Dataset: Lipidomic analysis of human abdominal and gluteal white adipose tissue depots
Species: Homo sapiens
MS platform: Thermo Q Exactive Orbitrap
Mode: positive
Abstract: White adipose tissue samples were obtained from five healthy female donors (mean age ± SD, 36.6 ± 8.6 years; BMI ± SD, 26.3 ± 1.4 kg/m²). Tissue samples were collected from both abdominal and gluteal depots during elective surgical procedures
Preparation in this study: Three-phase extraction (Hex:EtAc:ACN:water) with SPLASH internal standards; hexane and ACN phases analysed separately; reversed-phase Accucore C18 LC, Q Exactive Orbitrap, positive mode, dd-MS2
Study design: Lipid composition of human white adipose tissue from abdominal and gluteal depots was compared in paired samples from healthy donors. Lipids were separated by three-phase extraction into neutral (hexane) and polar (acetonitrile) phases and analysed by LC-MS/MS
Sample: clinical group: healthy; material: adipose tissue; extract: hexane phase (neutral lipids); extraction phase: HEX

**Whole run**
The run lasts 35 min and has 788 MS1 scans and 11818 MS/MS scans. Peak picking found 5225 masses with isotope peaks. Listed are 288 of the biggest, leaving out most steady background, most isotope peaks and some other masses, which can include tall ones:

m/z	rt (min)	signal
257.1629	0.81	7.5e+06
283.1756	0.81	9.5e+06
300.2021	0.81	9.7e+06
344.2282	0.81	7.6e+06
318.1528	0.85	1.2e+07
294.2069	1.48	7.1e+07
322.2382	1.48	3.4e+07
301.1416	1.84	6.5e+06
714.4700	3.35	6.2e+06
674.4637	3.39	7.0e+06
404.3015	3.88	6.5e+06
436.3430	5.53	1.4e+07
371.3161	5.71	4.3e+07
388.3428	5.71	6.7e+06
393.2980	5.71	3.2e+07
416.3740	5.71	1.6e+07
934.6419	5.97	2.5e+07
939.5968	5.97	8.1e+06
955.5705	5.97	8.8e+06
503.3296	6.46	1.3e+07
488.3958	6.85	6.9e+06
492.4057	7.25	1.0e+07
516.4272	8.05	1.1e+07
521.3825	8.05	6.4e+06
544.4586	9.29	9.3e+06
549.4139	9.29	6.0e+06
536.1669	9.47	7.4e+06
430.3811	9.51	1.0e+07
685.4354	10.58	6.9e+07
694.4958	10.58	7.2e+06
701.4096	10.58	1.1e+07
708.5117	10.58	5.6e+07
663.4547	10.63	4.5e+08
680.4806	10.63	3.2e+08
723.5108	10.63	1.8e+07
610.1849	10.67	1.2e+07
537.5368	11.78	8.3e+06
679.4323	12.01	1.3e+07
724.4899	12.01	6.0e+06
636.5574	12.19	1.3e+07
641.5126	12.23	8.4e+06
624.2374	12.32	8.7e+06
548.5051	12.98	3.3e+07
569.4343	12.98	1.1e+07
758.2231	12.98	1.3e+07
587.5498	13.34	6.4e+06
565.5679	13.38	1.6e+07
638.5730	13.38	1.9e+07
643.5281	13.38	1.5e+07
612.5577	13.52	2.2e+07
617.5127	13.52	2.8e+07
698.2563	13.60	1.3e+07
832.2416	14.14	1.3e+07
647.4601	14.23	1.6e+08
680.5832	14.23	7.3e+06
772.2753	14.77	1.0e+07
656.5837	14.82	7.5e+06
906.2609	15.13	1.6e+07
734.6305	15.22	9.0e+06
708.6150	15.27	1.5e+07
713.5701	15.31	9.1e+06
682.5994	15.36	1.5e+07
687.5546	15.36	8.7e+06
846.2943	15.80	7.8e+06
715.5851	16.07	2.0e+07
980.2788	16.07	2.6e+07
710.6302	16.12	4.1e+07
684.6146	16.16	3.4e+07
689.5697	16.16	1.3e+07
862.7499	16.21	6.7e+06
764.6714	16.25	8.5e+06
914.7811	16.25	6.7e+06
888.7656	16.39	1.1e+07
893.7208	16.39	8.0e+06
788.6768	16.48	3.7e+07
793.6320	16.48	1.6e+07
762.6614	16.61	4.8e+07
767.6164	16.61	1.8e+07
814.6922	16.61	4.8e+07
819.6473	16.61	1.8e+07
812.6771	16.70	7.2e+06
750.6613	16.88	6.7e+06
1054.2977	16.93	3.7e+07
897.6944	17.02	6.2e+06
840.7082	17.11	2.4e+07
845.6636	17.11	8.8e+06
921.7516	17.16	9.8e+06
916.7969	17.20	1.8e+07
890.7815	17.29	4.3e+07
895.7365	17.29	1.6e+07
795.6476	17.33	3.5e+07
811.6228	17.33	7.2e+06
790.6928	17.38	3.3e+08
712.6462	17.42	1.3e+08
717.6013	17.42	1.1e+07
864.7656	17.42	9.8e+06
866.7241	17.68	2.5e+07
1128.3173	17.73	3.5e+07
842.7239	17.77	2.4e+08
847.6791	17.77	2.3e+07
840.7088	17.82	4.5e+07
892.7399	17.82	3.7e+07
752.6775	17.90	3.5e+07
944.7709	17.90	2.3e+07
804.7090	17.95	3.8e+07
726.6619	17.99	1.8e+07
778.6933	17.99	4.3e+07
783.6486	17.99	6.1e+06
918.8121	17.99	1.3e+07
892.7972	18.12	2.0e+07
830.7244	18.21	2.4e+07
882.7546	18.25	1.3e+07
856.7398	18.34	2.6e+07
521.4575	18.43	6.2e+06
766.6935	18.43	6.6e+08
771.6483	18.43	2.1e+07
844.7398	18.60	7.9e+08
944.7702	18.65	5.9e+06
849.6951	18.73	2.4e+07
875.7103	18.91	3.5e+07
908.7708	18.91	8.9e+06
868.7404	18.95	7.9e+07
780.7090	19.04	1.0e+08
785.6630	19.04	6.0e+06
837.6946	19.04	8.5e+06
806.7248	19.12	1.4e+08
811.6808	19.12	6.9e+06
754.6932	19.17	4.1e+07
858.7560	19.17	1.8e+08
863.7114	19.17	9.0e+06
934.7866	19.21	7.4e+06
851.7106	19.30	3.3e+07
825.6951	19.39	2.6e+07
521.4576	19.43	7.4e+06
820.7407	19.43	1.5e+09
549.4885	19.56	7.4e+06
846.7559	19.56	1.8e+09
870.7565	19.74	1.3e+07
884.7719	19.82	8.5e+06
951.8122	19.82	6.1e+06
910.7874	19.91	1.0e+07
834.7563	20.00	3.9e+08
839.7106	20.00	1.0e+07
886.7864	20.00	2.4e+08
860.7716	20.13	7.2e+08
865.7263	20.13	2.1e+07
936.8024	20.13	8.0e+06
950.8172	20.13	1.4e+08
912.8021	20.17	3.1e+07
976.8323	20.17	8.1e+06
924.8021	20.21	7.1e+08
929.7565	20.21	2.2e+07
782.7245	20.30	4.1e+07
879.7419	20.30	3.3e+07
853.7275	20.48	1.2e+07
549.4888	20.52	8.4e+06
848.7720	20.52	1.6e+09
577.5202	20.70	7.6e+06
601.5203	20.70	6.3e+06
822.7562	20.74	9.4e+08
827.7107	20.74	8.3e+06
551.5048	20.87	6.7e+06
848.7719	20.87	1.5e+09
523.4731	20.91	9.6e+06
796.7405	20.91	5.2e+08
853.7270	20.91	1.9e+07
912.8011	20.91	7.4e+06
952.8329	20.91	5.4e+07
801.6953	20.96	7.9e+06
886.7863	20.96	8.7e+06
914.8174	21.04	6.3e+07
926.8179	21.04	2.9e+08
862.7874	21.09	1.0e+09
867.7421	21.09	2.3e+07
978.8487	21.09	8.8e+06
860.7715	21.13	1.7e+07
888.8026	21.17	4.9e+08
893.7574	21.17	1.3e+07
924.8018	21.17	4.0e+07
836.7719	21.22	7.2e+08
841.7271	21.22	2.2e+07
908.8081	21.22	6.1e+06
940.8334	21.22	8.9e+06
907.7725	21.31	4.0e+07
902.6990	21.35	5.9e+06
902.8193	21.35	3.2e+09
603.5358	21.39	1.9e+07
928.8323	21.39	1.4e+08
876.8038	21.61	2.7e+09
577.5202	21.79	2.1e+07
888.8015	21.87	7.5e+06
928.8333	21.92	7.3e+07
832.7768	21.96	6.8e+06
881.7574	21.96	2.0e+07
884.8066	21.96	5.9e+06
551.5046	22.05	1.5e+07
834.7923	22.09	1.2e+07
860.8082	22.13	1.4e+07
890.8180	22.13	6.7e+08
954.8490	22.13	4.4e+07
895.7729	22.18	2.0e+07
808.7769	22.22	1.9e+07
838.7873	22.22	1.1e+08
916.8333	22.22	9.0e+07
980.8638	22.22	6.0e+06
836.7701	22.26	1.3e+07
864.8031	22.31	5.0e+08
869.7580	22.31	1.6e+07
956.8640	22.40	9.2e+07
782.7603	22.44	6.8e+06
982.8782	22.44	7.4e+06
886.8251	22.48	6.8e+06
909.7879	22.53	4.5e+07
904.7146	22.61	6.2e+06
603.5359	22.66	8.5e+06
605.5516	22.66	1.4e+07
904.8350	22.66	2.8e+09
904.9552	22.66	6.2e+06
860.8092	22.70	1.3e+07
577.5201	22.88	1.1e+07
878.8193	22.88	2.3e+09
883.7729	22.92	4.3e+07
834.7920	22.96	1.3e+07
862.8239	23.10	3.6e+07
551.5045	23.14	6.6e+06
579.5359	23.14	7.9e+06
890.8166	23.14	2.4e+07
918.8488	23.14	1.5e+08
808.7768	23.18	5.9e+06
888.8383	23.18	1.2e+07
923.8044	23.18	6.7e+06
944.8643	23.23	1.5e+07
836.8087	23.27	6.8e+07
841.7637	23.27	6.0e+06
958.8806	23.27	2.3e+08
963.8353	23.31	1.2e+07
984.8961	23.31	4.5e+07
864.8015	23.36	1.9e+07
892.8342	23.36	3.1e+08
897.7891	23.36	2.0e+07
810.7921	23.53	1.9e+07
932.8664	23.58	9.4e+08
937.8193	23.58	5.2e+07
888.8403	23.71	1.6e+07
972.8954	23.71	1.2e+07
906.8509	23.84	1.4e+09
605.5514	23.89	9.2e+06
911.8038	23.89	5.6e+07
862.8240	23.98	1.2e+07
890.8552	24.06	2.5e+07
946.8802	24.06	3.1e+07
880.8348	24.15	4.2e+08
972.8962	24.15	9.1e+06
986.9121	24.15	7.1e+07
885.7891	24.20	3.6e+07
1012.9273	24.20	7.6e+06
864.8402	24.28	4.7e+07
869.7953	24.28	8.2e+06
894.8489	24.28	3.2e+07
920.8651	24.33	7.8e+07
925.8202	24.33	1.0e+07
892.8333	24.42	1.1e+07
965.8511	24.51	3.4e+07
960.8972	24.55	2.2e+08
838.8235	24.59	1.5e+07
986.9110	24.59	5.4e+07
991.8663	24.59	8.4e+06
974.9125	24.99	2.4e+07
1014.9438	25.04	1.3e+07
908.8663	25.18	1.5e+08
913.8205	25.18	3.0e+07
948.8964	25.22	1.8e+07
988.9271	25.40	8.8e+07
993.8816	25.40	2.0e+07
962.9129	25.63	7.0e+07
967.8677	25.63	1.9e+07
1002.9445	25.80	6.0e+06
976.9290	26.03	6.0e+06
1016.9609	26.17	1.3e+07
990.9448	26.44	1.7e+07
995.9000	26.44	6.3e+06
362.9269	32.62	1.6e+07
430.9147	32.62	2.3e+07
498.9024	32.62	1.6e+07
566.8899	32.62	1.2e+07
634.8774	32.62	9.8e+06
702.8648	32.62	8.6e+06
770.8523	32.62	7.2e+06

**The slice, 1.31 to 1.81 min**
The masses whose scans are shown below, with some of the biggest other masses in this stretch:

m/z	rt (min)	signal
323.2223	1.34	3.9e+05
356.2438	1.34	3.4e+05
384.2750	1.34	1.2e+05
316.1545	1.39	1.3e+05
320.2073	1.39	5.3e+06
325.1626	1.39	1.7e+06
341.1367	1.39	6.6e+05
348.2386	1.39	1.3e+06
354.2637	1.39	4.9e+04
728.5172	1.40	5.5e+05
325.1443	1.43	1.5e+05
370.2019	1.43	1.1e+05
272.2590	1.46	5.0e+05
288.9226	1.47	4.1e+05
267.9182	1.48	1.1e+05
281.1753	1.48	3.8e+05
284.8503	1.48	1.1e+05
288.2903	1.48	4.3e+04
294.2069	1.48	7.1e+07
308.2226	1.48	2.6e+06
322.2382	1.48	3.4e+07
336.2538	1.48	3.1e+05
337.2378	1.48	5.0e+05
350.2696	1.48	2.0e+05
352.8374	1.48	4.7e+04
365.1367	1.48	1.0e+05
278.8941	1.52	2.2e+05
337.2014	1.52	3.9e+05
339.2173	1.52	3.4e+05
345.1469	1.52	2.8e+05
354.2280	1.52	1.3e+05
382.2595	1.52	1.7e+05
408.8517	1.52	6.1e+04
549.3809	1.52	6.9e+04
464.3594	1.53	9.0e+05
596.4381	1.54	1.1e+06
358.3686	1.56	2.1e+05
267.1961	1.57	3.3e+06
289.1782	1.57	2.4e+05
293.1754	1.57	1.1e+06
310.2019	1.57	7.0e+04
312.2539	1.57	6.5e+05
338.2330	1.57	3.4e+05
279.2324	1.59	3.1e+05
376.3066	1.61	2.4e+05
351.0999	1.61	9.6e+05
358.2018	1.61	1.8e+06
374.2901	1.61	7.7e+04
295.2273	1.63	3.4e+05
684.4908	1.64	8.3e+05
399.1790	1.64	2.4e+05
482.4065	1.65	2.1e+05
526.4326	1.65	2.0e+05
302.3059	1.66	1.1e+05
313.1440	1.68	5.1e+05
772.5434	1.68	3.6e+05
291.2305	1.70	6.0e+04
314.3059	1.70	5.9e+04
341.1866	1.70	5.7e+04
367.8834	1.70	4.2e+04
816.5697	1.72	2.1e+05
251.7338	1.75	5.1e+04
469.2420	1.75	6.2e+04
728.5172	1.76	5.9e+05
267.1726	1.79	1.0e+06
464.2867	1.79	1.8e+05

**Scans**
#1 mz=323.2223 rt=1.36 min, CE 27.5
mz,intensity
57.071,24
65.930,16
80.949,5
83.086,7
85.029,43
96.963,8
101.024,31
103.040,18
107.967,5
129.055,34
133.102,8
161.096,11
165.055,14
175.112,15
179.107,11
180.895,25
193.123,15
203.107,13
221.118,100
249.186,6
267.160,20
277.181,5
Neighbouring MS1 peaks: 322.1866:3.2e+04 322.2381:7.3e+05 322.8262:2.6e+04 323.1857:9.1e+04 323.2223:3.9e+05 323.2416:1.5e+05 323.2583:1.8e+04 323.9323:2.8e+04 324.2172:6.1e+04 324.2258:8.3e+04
C19H31O4+; most likely C19H30O4 as [M+H]+. No structure assigned.
Annotated peaks: 277.181: C17H25O3+ (loss of C2H6O) | 267.160: C15H23O4+ (loss of C4H8) | 249.186: C16H25O2+ (loss of C3H6O2) | 221.118: C13H17O3+ | 193.123: C12H17O2+ | 179.107: C11H15O2+ | 175.112: C12H15O+ | 165.055: C9H9O3+ | 161.096: C11H13O+ | 133.102: C10H13+ | 129.055: C6H9O3+ | 103.040: C4H7O3+ | 101.024: C4H5O3+ | 85.029: C4H5O2+ | 83.086: C6H11+ | 57.071: C4H9+

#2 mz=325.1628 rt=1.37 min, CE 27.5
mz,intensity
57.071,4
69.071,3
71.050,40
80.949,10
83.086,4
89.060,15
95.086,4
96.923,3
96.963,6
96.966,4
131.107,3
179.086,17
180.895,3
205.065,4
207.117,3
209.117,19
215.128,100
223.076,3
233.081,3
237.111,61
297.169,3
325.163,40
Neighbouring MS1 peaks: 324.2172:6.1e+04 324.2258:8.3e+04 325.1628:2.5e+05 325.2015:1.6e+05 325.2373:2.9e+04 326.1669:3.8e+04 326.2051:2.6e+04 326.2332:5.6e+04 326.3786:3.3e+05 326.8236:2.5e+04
[M+Na]+ of C15H26O6, probably Tributyrin (C4:0), CCCC(=O)OCC(COC(=O)CCC)OC(=O)CCC. Class: Glycerolipids. The spectrum may be mixed.
Annotated peaks: 325.163: C15H26NaO6+ (precursor) | 237.111: C11H18NaO4+ (loss of C4H8O2) | 215.128: C11H19O4+ | 209.117: C12H17O3+ | 89.060: C4H9O2+ (piece *OC(=O)CCC) | 71.050: C4H7O+ (piece *C(=O)CCC) | 57.071: C4H9+
Structure candidates for C15H26O6 [M+Na]+, most likely first: Tributyrin (C4:0), CCCC(=O)OCC(COC(=O)CCC)OC(=O)CCC 0.82 | 1,1-di(butanoyloxy)propyl butanoate, CCCC(=O)OC(CC)(OC(=O)CCC)OC(=O)CCC 0.04 | 2,3-bis(2-methylpropanoyloxy)propyl 2-methylpropanoate, CC(C)C(=O)OCC(COC(=O)C(C)C)OC(=O)C(C)C 0.03 | other 0.11

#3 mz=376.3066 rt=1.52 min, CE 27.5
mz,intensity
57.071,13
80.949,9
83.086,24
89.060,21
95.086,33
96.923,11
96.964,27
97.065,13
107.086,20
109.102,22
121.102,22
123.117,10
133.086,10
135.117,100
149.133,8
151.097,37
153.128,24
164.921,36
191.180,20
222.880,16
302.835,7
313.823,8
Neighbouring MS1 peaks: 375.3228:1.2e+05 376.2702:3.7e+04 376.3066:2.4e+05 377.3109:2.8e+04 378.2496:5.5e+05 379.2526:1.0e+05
Ion formula probably C20H42NO5+.
Annotated peaks: 191.180: C14H23+ | 153.128: C10H17O+ | 151.097: C6H15O4+ | 109.102: C8H13+ | 107.086: C8H11+ | 97.065: C6H9O+ | 95.086: C7H11+ | 83.086: C6H11+ | 57.071: C4H9+

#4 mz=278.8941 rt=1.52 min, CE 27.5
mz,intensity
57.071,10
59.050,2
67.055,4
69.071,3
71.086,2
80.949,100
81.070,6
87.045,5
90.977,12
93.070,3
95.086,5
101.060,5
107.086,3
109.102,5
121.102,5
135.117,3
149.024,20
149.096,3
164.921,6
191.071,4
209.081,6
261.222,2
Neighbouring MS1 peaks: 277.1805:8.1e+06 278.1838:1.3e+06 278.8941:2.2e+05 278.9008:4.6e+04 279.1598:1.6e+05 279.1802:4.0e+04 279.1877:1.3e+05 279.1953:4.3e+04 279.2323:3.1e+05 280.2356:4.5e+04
Unassigned. The spectrum may be mixed.

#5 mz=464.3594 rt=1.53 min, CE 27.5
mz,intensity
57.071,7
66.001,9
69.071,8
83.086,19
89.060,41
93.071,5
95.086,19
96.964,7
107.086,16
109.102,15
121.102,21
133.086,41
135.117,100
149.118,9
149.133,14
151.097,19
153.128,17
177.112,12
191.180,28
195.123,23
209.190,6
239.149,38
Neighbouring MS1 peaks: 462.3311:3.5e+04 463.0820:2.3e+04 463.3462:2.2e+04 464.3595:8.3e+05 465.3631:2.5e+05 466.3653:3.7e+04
Ion formula probably C24H50NO7+. This spectrum alone may not be enough to confirm it.
Annotated peaks: 239.149: C10H23O6+ | 209.190: C14H25O+ | 195.123: C8H19O5+ | 191.180: C14H23+ | 153.128: C10H17O+ | 151.097: C6H15O4+ | 109.102: C8H13+ | 107.086: C8H11+ | 95.086: C7H11+ | 93.071: C7H9+ | 83.086: C6H11+ | 69.071: C5H9+ | 57.071: C4H9+
Structure candidates for C24H46O7 [M+NH4]+, most likely first: Tetraethylene glycol di(2-ethylhexanoate), CCCCC(CC)C(=O)OCCOCCOCCOCCOC(=O)C(CC)CCCC 0.48 | 2-[2-[2-(2-octanoyloxyethoxy)ethoxy]ethoxy]ethyl octanoate, CCCCCCCC(=O)OCCOCCOCCOCCOC(=O)CCCCCCC 0.03 | other 0.49

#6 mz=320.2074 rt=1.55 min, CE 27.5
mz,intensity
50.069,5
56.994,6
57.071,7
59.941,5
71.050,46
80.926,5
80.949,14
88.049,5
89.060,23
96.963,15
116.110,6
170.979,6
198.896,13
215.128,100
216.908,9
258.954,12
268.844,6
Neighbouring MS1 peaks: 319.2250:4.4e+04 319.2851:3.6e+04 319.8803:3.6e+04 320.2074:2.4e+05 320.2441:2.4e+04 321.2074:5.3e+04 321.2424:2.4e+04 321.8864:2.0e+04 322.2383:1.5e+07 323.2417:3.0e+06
Comes out with scan 2, and the two masses fit one molecule, C15H26O6, as [M+Na]+ there and [M+NH4]+ here. Tentatively Tributyrin (C4:0), CCCC(=O)OCC(COC(=O)CCC)OC(=O)CCC (C15H26O6, [M+NH4]+). Class: Glycerolipids. This scan alone may not settle the call.
Annotated peaks: 215.128: C11H19O4+ | 89.060: C4H9O2+ | 71.050: C4H7O+ | 57.071: C4H9+
Structure candidates for C15H26O6 [M+NH4]+, most likely first: Tributyrin (C4:0), CCCC(=O)OCC(COC(=O)CCC)OC(=O)CCC 0.63 | 2,3-bis(2-methylpropanoyloxy)propyl 2-methylpropanoate, CC(C)C(=O)OCC(COC(=O)C(C)C)OC(=O)C(C)C 0.07 | other 0.30

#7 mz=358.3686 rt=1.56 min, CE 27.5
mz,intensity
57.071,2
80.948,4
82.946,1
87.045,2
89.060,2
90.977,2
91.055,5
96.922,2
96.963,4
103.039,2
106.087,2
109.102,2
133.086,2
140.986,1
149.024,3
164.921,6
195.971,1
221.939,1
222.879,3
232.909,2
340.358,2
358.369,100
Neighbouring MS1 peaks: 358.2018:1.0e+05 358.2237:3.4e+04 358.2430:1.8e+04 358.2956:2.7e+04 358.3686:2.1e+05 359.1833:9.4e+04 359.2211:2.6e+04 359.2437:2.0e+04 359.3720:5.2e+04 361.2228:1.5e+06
Ion formula C22H48NO2+; adduct and structure open. This scan alone may not settle the call.

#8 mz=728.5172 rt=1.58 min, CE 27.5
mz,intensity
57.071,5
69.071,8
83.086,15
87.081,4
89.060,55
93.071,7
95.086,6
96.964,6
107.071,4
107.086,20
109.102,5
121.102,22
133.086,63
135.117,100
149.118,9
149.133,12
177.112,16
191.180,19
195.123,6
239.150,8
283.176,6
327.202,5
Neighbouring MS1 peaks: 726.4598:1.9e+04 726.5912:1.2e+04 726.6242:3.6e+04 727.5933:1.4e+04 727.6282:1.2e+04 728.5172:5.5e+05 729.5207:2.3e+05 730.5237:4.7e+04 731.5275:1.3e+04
Ion formula probably C36H74NO13+. This spectrum alone may not be enough to confirm it.
Annotated peaks: 283.176: C12H27O7+ | 239.150: C10H23O6+ | 195.123: C8H19O5+ | 191.180: C14H23+ | 177.112: C8H17O4+ | 133.086: C6H13O3+ | 109.102: C8H13+ | 107.086: C8H11+ | 107.071: C4H11O3+ | 95.086: C7H11+ | 93.071: C7H9+ | 89.060: C4H9O2+ | 87.081: C5H11O+ | 83.086: C6H11+ | 69.071: C5H9+ | 57.071: C4H9+
Structure candidates for C36H70O13 [M+NH4]+, most likely first: CCCCCCCCCC(=O)OCCOCCOCCOCCOCCOCCOCCOCCOCCOCCOC(=O)CCCCC 0.12 | CCCCC(CC)C(=O)OCCOCCOCCOCCOCCOCCOCCOCCOCCOCCOC(=O)C(CC)CCCC 0.08 | CCCCCCCC(=O)OCCOCCOCCOCCOCCOCCOCCOCCOCCOCCOC(=O)C(CC)CCCC 0.04 | other 0.76

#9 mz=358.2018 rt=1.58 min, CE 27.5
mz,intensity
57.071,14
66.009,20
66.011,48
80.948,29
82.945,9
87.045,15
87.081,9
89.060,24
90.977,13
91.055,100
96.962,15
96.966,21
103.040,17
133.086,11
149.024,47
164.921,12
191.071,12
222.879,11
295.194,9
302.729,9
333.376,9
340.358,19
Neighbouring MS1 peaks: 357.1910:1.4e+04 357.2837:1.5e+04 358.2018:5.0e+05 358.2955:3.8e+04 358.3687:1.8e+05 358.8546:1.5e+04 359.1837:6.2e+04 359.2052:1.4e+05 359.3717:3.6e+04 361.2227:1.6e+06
Ion formula probably C21H28NO4+.
Annotated peaks: 191.071: C11H11O3+ | 149.024: C8H5O3+ | 103.040: C4H7O3+ | 91.055: C7H7+ | 87.081: C5H11O+ | 87.045: C4H7O2+ | 66.011: C4H2O+• | 66.009: C4H2O+• | 57.071: C4H9+

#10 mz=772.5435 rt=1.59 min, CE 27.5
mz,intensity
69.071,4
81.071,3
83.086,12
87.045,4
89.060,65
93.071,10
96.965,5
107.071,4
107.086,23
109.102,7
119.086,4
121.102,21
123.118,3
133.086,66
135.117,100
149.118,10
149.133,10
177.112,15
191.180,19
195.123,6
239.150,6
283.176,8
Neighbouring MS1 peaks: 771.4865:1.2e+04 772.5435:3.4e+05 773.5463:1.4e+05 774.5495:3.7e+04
Ion formula probably C38H78NO14+. This spectrum alone may not be enough to confirm it.
Annotated peaks: 283.176: C12H27O7+ | 239.150: C10H23O6+ | 195.123: C8H19O5+ | 191.180: C14H23+ | 177.112: C8H17O4+ | 133.086: C6H13O3+ | 119.086: C9H11+ | 109.102: C8H13+ | 107.086: C8H11+ | 93.071: C7H9+ | 89.060: C4H9O2+ | 87.045: C4H7O2+ | 83.086: C6H11+

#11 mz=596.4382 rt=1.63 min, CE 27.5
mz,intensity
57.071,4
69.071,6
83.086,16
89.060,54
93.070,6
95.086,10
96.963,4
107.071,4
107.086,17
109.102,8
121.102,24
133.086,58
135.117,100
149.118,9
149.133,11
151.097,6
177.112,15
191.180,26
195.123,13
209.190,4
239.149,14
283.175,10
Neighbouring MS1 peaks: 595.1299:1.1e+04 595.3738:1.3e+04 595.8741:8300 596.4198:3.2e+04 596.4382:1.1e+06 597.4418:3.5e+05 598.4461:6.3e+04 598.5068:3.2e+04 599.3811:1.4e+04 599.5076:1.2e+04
Ion formula probably C30H62NO10+.
Annotated peaks: 283.175: C12H27O7+ | 239.149: C10H23O6+ | 195.123: C8H19O5+ | 191.180: C14H23+ | 177.112: C8H17O4+ | 151.097: C6H15O4+ | 133.086: C6H13O3+ | 109.102: C8H13+ | 107.086: C8H11+ | 107.071: C4H11O3+ | 95.086: C7H11+ | 93.070: C7H9+ | 89.060: C4H9O2+ | 83.086: C6H11+ | 69.071: C5H9+ | 57.071: C4H9+

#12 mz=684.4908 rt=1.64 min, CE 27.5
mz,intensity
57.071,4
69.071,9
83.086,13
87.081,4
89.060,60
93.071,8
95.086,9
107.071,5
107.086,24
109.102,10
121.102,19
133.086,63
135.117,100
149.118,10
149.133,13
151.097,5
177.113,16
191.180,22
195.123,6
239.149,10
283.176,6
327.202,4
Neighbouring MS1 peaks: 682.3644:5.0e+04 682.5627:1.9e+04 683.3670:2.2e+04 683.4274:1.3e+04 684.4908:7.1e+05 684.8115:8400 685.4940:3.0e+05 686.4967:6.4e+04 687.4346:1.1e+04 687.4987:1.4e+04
C34H70NO12+; most likely C34H66O12 as [M+NH4]+. No structure assigned.
Annotated peaks: 327.202: C14H31O8+ | 283.176: C12H27O7+ | 239.149: C10H23O6+ | 195.123: C8H19O5+ | 191.180: C14H23+ | 177.113: C8H17O4+ | 151.097: C6H15O4+ | 133.086: C6H13O3+ | 109.102: C8H13+ | 107.086: C8H11+ | 107.071: C4H11O3+ | 95.086: C7H11+ | 93.071: C7H9+ | 89.060: C4H9O2+ | 83.086: C6H11+ | 69.071: C5H9+ | 57.071: C4H9+
Structure candidates for C34H66O12 [M+NH4]+, most likely first: CC(C)CC(C)(C#CC(C)(CC(C)C)OCCOCCOCCOCCOCCO)OCCOCCOCCOCCOCCO 0.35 | other 0.65

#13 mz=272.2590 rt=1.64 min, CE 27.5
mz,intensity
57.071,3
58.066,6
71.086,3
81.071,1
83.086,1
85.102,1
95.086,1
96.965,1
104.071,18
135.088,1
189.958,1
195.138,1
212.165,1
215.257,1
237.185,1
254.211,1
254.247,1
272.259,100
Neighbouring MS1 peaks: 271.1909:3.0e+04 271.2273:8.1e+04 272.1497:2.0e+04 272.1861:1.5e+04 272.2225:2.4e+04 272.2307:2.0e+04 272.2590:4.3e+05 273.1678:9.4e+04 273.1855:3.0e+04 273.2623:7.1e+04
Tentatively 2-(Dodecyldimethylammonio)acetate, CCCCCCCCCCCC[N+](C)(C)CC(=O)[O-] or a related isomer (C16H33NO2, [M+H]+). Class: Carboxylic acids and derivatives.
Annotated peaks: 272.259: C16H34NO2+ (precursor) | 104.071: C4H10NO2+ | 95.086: C7H11+ | 85.102: C6H13+ | 83.086: C6H11+ | 71.086: C5H11+ | 58.066: C3H8N+ | 57.071: C4H9+

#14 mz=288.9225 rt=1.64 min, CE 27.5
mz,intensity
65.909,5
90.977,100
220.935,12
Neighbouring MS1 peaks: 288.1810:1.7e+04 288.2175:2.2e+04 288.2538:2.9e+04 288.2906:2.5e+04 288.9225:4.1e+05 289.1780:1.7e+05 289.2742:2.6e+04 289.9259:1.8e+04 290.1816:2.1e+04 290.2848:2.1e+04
Likely inorganic or metal-containing ion.

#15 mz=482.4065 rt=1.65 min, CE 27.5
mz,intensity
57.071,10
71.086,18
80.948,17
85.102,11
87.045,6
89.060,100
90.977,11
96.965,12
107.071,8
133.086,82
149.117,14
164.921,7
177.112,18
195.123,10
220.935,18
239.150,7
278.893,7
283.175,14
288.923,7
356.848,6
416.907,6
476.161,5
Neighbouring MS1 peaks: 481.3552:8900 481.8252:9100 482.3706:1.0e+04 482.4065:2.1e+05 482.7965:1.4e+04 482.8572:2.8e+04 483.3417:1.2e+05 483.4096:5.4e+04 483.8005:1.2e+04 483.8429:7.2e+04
C25H56NO7+; most likely C25H52O7 as [M+NH4]+. No structure assigned.
Annotated peaks: 239.150: C10H23O6+ | 107.071: C4H11O3+ | 87.045: C4H7O2+ | 85.102: C6H13+ | 71.086: C5H11+ | 57.071: C4H9+
Structure candidates for C25H52O7 [M+NH4]+, most likely first: CCCCCCCCCCCCCOCCOCCOCCOCCOCCOCCO 0.23 | CCCCCCCCCCCC(C)OCCOCCOCCOCCOCCOCCO (in silico) 0.06 | other 0.71

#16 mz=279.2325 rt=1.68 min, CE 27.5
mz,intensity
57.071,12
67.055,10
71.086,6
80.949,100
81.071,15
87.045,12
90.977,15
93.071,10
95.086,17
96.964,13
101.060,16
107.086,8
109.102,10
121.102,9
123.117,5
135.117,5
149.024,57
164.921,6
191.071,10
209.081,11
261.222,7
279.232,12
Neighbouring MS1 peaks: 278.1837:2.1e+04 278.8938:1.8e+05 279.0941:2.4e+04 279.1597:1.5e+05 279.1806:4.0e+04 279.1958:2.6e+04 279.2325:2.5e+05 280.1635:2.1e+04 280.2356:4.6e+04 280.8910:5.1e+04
Ion formula C18H31O2+; adduct and structure open. Some main peaks are unassigned, so the spectrum may be mixed. The spectrum may be mixed.

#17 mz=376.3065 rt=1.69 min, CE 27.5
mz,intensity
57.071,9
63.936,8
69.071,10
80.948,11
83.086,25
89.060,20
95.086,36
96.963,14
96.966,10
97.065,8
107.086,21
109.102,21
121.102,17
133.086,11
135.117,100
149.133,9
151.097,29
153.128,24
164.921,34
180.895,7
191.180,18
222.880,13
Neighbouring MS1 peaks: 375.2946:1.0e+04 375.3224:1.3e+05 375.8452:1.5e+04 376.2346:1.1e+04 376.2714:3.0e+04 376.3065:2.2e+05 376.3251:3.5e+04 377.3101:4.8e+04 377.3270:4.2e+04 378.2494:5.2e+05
Ion formula probably C20H42NO5+.
Annotated peaks: 191.180: C14H23+ | 153.128: C10H17O+ | 151.097: C6H15O4+ | 109.102: C8H13+ | 107.086: C8H11+ | 97.065: C6H9O+ | 95.086: C7H11+ | 83.086: C6H11+ | 69.071: C5H9+ | 57.071: C4H9+

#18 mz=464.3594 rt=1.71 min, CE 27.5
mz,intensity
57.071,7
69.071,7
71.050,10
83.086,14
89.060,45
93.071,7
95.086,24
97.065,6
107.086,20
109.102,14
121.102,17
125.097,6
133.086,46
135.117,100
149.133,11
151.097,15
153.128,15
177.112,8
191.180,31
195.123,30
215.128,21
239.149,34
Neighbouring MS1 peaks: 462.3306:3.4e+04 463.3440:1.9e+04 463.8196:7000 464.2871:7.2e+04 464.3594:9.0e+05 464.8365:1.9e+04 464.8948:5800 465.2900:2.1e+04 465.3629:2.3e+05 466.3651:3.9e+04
Ion formula probably C24H50NO7+. This spectrum alone may not be enough to confirm it.
Annotated peaks: 239.149: C10H23O6+ | 215.128: C11H19O4+ | 195.123: C8H19O5+ | 191.180: C14H23+ | 153.128: C10H17O+ | 151.097: C6H15O4+ | 125.097: C8H13O+ | 109.102: C8H13+ | 107.086: C8H11+ | 97.065: C6H9O+ | 95.086: C7H11+ | 93.071: C7H9+ | 83.086: C6H11+ | 71.050: C4H7O+ | 69.071: C5H9+ | 57.071: C4H9+
Structure candidates for C24H46O7 [M+NH4]+, most likely first: Tetraethylene glycol di(2-ethylhexanoate), CCCCC(CC)C(=O)OCCOCCOCCOCCOC(=O)C(CC)CCCC 0.48 | 2-[2-[2-(2-octanoyloxyethoxy)ethoxy]ethoxy]ethyl octanoate, CCCCCCCC(=O)OCCOCCOCCOCCOC(=O)CCCCCCC 0.03 | other 0.49

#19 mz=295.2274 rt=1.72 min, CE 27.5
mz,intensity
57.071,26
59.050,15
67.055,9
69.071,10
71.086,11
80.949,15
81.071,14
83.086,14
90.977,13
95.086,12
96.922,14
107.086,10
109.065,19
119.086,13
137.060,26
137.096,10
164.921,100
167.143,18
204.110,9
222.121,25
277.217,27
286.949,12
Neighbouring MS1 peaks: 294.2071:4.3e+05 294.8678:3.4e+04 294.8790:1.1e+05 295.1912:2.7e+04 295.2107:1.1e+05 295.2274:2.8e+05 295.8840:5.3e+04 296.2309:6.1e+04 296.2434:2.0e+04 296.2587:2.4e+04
C18H31O3+; most likely C18H30O3 as [M+H]+. No structure assigned. The spectrum may be mixed.
Annotated peaks: 277.217: C18H29O2+ (loss of H2O) | 167.143: C11H19O+ | 137.096: C9H13O+ | 137.060: C8H9O2+ | 119.086: C9H11+ | 109.065: C7H9O+ | 107.086: C8H11+ | 95.086: C7H11+ | 83.086: C6H11+ | 81.071: C6H9+ | 71.086: C5H11+ | 69.071: C5H9+ | 67.055: C5H7+ | 59.050: C3H7O+ | 57.071: C4H9+

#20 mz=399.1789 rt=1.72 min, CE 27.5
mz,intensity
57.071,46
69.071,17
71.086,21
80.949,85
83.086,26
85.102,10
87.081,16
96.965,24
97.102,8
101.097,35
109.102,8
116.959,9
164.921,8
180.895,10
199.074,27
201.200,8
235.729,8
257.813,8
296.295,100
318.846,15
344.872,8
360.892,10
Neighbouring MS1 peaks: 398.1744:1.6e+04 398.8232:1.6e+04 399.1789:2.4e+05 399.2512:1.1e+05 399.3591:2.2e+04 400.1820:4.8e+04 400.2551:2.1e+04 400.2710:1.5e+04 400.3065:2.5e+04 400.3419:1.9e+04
Ion formula C18H32KO7+; adduct and structure open. Another ion of the same compound would help confirm this. Some main peaks are unassigned, so the spectrum may be mixed.

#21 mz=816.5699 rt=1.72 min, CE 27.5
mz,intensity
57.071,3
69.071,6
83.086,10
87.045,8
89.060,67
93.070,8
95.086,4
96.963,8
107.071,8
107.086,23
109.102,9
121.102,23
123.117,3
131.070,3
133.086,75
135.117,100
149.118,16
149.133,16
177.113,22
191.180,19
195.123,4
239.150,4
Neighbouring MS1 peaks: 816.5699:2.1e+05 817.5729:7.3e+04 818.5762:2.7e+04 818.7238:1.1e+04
Ion formula probably C40H82NO15+. This spectrum alone may not be enough to confirm it.
Annotated peaks: 239.150: C10H23O6+ | 191.180: C14H23+ | 177.113: C8H17O4+ | 133.086: C6H13O3+ | 109.102: C8H13+ | 107.086: C8H11+ | 107.071: C4H11O3+ | 95.086: C7H11+ | 93.070: C7H9+ | 89.060: C4H9O2+ | 87.045: C4H7O2+ | 83.086: C6H11+ | 69.071: C5H9+
Structure candidates for C40H78O15 [M+NH4]+, most likely first: CCCCCCCC(=O)OCCOCCOCCOCCOCCOCCOCCOCCOCCOCCOCCOCCOC(=O)CCCCCCC 0.31 | CCCCCCCCCC(=O)OCCOCCOCCOCCOCCOCCOCCOCCOCCOCCOCCOCCOC(=O)CCCCC 0.08 | CCCCC(CC)C(=O)OCCOCCOCCOCCOCCOCCOCCOCCOCCOCCOCCOCCOC(=O)C(CC)CCCC 0.08 | CCCCCCCC(=O)OCCOCCOCCOCCOCCOCCOCCOCCOCCOCCOCCOCCOC(=O)C(CC)CCCC 0.06 | other 0.47

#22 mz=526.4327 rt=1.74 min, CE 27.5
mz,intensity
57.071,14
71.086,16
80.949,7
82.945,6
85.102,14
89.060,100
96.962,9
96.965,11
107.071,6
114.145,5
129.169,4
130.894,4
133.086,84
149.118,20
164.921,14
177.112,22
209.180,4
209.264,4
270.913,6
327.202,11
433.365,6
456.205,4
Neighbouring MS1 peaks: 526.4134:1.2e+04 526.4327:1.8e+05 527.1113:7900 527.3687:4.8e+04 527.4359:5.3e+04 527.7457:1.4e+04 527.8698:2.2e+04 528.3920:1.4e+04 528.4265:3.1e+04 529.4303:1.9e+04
C27H60NO8+; most likely C27H56O8 as [M+NH4]+. No structure assigned. Class: Organooxygen compounds.
Annotated peaks: 327.202: C14H31O8+ | 107.071: C4H11O3+ | 85.102: C6H13+ | 71.086: C5H11+ | 57.071: C4H9+
Structure candidates for C27H56O8 [M+NH4]+, most likely first: CCCCCCCCCCCCCOCCOCCOCCOCCOCCOCCOCCO 0.13 | CC(C)CCCCCCCCCCOCCOCCOCCOCCOCCOCCOCCO 0.07 | CCCCCCCCCCCC(C)OCCOCCOCCOCCOCCOCCOCCO (in silico) 0.04 | other 0.76

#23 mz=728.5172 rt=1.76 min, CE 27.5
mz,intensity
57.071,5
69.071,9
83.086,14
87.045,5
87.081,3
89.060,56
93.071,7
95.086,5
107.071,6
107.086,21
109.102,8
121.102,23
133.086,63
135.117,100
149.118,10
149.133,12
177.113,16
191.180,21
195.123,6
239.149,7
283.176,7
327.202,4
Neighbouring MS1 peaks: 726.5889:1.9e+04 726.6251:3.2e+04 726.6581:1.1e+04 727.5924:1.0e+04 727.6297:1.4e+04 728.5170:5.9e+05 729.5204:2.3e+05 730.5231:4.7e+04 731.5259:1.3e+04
Ion formula probably C36H74NO13+. This spectrum alone may not be enough to confirm it.
Annotated peaks: 283.176: C12H27O7+ | 239.149: C10H23O6+ | 195.123: C8H19O5+ | 191.180: C14H23+ | 177.113: C8H17O4+ | 133.086: C6H13O3+ | 109.102: C8H13+ | 107.086: C8H11+ | 107.071: C4H11O3+ | 95.086: C7H11+ | 93.071: C7H9+ | 89.060: C4H9O2+ | 87.045: C4H7O2+ | 83.086: C6H11+ | 69.071: C5H9+ | 57.071: C4H9+
Structure candidates for C36H70O13 [M+NH4]+, most likely first: CCCCCCCCCC(=O)OCCOCCOCCOCCOCCOCCOCCOCCOCCOCCOC(=O)CCCCC 0.12 | CCCCC(CC)C(=O)OCCOCCOCCOCCOCCOCCOCCOCCOCCOCCOC(=O)C(CC)CCCC 0.08 | CCCCCCCC(=O)OCCOCCOCCOCCOCCOCCOCCOCCOCCOCCOC(=O)C(CC)CCCC 0.04 | other 0.76

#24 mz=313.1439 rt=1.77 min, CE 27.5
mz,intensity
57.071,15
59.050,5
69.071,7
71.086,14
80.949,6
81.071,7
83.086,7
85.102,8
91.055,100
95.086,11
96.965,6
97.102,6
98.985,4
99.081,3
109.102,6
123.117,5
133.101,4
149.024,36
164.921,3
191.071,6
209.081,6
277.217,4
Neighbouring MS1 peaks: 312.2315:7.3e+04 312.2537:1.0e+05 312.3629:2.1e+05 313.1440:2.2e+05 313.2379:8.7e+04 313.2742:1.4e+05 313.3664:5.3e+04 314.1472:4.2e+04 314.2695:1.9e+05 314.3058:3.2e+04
[M+H]+ of C19H20O4; probably Benzyl butyl phthalate, CCCCOC(=O)c1ccccc1C(=O)OCc1ccccc1 or a near isomer. Class: Benzene and substituted derivatives. The spectrum may be mixed.
Annotated peaks: 209.081: C11H13O4+ | 191.071: C11H11O3+ | 149.024: C8H5O3+ | 109.102: C8H13+ | 97.102: C7H13+ | 95.086: C7H11+ | 91.055: C7H7+ | 85.102: C6H13+ | 83.086: C6H11+ | 81.071: C6H9+ | 71.086: C5H11+ | 69.071: C5H9+ | 59.050: C3H7O+ | 57.071: C4H9+
Structure candidates for C19H20O4 [M+H]+, most likely first: Benzyl butyl phthalate, CCCCOC(=O)c1ccccc1C(=O)OCc1ccccc1 0.17 | other 0.83

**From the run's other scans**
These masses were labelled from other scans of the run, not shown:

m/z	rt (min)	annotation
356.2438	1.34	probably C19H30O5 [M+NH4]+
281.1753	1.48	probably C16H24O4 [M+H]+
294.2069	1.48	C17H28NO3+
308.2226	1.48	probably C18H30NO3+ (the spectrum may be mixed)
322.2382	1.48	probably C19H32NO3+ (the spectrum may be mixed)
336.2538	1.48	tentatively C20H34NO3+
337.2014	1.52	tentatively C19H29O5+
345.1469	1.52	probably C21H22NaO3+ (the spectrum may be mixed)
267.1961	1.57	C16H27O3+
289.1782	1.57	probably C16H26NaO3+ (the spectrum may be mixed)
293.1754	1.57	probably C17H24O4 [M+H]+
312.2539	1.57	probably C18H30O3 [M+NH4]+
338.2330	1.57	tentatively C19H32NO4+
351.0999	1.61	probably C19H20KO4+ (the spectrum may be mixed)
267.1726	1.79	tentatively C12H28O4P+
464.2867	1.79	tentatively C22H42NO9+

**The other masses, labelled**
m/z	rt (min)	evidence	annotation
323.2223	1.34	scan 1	probably C19H30O4 [M+H]+
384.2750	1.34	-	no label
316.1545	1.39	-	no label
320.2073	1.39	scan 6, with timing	probably [M+NH4]+ of the molecule that gives 325.1626 (likely Tributyrin (C4:0))
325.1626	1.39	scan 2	likely Tributyrin (C4:0), C15H26O6 [M+Na]+ (the spectrum may be mixed)
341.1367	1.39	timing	probably [M+K]+ of the molecule that gives 325.1626 (likely Tributyrin (C4:0))
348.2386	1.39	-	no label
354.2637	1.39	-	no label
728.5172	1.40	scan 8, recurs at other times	tentatively C36H74NO13+ (perhaps background, or a peak's tail)
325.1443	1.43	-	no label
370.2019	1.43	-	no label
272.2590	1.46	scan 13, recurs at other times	tentatively 2-(Dodecyldimethylammonio)acetate or an isomer, C16H33NO2 [M+H]+, usually a lab contaminant (perhaps background, or a peak's tail)
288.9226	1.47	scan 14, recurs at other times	probably an inorganic or metal-containing ion (perhaps background, or a peak's tail)
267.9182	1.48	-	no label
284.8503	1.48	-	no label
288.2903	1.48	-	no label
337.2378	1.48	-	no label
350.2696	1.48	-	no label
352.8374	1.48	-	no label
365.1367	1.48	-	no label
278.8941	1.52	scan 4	no label
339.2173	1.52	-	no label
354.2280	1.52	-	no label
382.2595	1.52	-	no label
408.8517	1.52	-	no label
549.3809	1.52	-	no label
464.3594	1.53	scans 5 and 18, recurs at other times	tentatively C24H50NO7+ (perhaps background, or a peak's tail)
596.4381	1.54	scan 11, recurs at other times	tentatively C30H62NO10+ (perhaps background, or a peak's tail)
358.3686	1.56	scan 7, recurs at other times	probably C22H48NO2+ (perhaps background, or a peak's tail)
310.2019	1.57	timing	probably [M+NH4]+ of the molecule that gives 293.1754 (C17H24O4)
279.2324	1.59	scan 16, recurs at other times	probably C18H31O2+ (the spectrum may be mixed) (perhaps background, or a peak's tail)
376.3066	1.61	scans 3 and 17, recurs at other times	tentatively C20H42NO5+ (perhaps background, or a peak's tail)
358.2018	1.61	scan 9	tentatively C21H28NO4+
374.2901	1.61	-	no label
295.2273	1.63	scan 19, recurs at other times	probably C18H30O3 [M+H]+ (the spectrum may be mixed) (perhaps background, or a peak's tail)
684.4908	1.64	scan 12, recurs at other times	probably C34H66O12 [M+NH4]+ (perhaps background, or a peak's tail)
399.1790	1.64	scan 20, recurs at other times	probably C18H32KO7+ (the spectrum may be mixed) (perhaps background, or a peak's tail)
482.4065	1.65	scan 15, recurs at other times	probably C25H52O7 [M+NH4]+ (perhaps background, or a peak's tail)
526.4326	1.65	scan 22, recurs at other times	probably C27H56O8 [M+NH4]+ (perhaps background, or a peak's tail)
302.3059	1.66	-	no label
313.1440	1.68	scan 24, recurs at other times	likely Benzyl butyl phthalate or an isomer, C19H20O4 [M+H]+ (the spectrum may be mixed), usually a lab contaminant (perhaps background, or a peak's tail)
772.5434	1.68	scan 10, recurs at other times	tentatively C38H78NO14+ (perhaps background, or a peak's tail)
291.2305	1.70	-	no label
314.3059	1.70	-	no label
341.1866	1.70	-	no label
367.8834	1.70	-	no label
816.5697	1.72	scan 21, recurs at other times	tentatively C40H82NO15+ (perhaps background, or a peak's tail)
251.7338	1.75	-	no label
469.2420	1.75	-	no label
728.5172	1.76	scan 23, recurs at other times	tentatively C36H74NO13+ (perhaps background, or a peak's tail)

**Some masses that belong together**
- At 1.39 min, 3 masses probably come from one molecule, likely Tributyrin (C4:0) (C15H26O6): 325.1626 [M+Na]+, 320.2073 [M+NH4]+ and 341.1367 [M+K]+.
- At 1.57 min, 2 masses probably come from one molecule, C17H24O4: 293.1754 [M+H]+ and 310.2019 [M+NH4]+.